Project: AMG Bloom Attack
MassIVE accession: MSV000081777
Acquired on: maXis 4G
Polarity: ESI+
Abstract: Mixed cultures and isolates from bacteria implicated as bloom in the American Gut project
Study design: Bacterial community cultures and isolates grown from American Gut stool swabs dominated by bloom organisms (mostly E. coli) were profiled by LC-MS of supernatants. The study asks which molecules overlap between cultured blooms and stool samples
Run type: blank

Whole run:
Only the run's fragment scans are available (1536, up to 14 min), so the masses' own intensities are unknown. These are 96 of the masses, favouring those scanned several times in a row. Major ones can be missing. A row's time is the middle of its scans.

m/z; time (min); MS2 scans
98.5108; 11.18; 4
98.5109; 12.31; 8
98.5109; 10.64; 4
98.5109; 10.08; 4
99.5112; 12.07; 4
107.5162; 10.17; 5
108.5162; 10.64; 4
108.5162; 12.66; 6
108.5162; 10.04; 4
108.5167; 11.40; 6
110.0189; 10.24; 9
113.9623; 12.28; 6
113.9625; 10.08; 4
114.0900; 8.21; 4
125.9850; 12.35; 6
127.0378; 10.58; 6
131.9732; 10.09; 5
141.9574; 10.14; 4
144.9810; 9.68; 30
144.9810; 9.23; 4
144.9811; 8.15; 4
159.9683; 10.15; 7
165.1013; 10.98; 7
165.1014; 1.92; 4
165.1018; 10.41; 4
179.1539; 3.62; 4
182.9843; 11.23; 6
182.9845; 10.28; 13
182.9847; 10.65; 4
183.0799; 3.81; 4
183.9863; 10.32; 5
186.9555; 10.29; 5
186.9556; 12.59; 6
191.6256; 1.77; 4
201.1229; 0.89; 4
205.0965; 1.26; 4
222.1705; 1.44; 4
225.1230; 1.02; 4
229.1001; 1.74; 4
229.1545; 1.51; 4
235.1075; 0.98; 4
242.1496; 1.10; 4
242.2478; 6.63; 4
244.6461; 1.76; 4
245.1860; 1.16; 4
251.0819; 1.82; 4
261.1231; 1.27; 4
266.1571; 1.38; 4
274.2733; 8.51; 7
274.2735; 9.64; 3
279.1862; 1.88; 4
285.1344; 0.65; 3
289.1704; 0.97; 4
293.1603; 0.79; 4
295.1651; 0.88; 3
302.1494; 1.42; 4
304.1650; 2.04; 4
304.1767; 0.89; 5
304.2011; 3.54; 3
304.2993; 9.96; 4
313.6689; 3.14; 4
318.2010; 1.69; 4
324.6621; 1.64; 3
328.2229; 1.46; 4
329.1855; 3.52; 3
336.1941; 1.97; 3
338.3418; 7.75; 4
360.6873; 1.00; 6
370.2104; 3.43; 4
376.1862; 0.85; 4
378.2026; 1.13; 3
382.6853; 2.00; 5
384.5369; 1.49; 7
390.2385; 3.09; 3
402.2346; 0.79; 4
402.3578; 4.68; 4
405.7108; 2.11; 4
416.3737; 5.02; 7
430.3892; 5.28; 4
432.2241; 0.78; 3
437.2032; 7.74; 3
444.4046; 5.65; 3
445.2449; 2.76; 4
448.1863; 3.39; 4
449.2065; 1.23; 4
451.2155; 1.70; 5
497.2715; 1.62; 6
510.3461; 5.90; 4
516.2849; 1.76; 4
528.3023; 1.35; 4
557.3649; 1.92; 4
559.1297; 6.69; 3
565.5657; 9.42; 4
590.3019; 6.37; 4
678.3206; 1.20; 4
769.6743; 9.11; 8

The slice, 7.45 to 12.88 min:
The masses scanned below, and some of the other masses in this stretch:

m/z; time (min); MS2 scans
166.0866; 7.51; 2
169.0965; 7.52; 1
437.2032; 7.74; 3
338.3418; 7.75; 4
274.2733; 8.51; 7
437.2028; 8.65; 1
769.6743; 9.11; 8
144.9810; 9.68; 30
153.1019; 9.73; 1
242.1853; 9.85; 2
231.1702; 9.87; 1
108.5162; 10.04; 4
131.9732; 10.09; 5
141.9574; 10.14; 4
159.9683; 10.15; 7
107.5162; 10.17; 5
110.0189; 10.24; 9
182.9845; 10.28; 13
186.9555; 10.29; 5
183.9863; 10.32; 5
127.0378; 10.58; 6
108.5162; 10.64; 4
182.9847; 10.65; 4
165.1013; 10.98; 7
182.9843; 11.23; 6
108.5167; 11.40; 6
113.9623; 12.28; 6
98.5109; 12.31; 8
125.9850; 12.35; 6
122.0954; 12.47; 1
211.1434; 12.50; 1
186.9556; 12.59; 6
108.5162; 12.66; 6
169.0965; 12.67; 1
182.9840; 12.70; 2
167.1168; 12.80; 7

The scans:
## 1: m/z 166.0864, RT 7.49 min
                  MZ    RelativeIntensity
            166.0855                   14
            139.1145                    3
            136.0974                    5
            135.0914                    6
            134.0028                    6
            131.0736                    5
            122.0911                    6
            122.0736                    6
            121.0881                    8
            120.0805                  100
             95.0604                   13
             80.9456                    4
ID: Likely formula C9H11NO2 ([M+H]+, ion C9H12NO2+).
Chance of each structure for C9H11NO2 [M+H]+: Phenylalanine, NC(Cc1ccccc1)C(=O)O, p=0.34; something else, p=0.66
Annotated peaks: 120.0805 C8H10N+ loss of CH2O2; 166.0855 precursor

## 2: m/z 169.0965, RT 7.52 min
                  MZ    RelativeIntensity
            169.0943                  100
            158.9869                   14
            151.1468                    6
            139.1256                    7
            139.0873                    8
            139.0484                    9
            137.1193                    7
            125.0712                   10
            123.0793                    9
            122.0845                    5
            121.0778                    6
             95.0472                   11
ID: Ion formula probably C8H13N2O2+.

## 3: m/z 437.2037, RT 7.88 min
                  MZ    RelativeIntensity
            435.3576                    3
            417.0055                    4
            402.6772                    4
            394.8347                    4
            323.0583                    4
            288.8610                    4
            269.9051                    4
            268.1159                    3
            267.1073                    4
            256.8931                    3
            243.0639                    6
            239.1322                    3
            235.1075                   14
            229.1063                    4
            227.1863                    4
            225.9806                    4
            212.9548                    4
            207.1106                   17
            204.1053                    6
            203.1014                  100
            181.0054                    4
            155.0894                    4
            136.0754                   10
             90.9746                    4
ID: Likely formula C20H28N4O7 ([M+H]+, ion C20H29N4O7+).
Chance of each structure for C20H28N4O7 [M+H]+: CC(N)C(=O)NC(Cc1ccc(O)cc1)C(=O)N1CCCC1C(=O)NC(CO)C(=O)O (in silico), p=0.21; something else, p=0.79
Annotated peaks: 136.0754 C8H10NO+; 203.1014 C8H15N2O4+; 207.1106 C11H15N2O2+; 235.1075 C15H13N3+•; 243.0639 C14H11O4+

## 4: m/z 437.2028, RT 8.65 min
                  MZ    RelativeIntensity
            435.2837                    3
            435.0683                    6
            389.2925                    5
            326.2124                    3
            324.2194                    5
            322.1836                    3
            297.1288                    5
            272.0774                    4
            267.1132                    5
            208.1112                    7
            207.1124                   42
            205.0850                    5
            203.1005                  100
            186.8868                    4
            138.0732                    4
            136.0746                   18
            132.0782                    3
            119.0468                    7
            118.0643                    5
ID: Likely formula C20H28N4O7 ([M+H]+, ion C20H29N4O7+).
Chance of each structure for C20H28N4O7 [M+H]+: CC(N)C(=O)NC(Cc1ccc(O)cc1)C(=O)N1CCCC1C(=O)NC(CO)C(=O)O (in silico), p=0.21; something else, p=0.79
Annotated peaks: 118.0643 C8H8N+; 136.0746 C8H10NO+; 203.1005 C8H15N2O4+; 205.0850 C12H13O3+; 208.1112 C15H14N+

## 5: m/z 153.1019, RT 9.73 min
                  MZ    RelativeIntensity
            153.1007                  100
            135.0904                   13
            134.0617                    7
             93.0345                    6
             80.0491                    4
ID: Likely formula C8H12N2O ([M+H]+, ion C8H13N2O+).
Chance of each structure for C8H12N2O [M+H]+: (2-ethyl-4-methylpyrimidin-5-yl)methanol, CCc1ncc(CO)c(C)n1, p=0.37; CC1CCn2nc(CO)cc21, p=0.18; (3,5,6-trimethylpyrazin-2-yl)methanol, Cc1nc(C)c(CO)nc1C, p=0.12; something else, p=0.33
Annotated peaks: 80.0491 C5H6N+ loss of C3H7NO; 135.0904 C8H11N2+ loss of H2O; 153.1007 precursor

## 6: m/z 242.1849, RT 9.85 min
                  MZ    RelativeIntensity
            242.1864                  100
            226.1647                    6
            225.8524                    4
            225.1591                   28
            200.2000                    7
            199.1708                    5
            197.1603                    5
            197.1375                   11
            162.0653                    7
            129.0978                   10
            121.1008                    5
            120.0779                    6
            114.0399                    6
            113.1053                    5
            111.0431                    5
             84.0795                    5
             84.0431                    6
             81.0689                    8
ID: Small ions: 121.1008 C9H13+, 84.0795 C5H10N+, 84.0431 C4H6NO+, 81.0689 C6H9+. Possible markers: 84.0795 (lysine or pipecolate immonium), 84.0431 (glutamate or glutamine fragment). No confident formula. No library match.

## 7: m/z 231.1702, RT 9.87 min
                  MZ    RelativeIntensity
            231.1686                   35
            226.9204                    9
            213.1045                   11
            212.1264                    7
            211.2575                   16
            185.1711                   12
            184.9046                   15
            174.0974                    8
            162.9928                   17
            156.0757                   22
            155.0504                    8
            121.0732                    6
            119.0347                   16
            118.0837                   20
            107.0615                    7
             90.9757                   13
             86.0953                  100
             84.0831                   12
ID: The ion is C11H23N2O3+. A better scan would help confirm this.

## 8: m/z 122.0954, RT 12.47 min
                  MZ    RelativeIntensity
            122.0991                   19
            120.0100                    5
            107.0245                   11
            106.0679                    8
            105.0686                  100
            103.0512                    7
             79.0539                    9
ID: The ion is C8H12N+. Class: Benzene and substituted derivatives.
Annotated peaks: 79.0539 C6H7+ loss of C2H5N; 105.0686 C8H9+ loss of NH3

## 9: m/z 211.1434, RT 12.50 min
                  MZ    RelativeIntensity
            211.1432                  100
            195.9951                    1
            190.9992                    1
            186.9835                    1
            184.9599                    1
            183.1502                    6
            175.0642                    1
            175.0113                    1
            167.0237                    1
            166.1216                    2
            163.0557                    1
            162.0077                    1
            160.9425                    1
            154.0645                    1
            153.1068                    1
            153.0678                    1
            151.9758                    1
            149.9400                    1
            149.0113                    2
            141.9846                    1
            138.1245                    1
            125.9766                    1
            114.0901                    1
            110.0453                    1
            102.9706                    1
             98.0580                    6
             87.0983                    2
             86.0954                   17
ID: The ion is C11H19N2O2+.
Annotated peaks: 86.0954 C5H12N+; 114.0901 C6H12NO+ loss of C5H7NO; 166.1216 C10H16NO+ loss of CH3NO; 211.1432 precursor

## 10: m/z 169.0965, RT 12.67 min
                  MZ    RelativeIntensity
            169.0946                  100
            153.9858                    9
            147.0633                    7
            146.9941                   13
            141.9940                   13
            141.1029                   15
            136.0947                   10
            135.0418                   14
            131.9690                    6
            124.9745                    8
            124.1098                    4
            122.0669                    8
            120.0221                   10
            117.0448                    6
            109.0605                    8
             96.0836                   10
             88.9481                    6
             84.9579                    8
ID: Ion formula probably C8H13N2O2+. Possibly formed in the source.

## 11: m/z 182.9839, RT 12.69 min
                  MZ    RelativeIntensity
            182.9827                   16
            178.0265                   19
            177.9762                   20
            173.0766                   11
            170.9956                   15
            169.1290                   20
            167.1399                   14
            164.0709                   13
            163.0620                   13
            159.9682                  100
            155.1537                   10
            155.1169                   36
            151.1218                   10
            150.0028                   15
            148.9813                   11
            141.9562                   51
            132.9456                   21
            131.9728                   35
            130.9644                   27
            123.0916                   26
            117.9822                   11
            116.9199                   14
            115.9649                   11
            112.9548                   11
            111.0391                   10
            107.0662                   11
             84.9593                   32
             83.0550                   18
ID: Likely inorganic or metal-containing ion. A better scan would help confirm this.

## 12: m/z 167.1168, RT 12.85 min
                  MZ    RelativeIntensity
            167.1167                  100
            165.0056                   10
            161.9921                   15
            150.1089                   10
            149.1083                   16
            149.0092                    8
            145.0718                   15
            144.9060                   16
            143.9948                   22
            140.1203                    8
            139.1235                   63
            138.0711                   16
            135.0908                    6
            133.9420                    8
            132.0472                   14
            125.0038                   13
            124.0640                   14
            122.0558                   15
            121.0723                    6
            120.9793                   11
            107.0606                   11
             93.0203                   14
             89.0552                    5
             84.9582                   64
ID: Ion formula probably C9H15N2O+. A better scan would help confirm this.

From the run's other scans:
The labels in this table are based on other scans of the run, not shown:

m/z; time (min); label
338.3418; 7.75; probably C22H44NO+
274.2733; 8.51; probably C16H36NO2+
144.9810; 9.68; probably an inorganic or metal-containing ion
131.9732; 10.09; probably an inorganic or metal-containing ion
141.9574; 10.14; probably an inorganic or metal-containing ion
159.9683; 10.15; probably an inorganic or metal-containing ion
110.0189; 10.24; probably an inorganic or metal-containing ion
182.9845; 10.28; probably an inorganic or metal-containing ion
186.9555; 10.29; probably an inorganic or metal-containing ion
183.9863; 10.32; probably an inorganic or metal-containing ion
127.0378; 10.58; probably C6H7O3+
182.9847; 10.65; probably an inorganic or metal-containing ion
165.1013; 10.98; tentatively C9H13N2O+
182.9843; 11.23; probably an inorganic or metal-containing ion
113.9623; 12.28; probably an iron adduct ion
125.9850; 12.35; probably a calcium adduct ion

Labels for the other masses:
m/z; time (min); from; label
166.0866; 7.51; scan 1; probably C9H11NO2 [M+H]+
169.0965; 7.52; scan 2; tentatively C8H13N2O2+
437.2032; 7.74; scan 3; probably C20H28N4O7 [M+H]+
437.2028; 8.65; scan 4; probably C20H28N4O7 [M+H]+
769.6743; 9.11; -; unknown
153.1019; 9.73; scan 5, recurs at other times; probably C8H12N2O [M+H]+ (perhaps background, or a peak's tail)
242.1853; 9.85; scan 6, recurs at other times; unknown (perhaps background, or a peak's tail)
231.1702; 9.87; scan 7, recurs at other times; probably C11H23N2O3+ (perhaps background, or a peak's tail)
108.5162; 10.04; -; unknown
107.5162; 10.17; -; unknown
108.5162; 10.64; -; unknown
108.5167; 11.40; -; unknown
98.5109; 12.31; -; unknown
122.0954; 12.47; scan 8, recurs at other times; C8H12N+ (perhaps background, or a peak's tail)
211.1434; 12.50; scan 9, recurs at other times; C11H19N2O2+ (perhaps background, or a peak's tail)
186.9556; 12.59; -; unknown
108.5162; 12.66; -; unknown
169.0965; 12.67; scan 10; tentatively C8H13N2O2+
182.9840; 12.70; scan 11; probably an inorganic or metal-containing ion
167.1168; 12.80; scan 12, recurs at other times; tentatively C9H15N2O+ (perhaps background, or a peak's tail)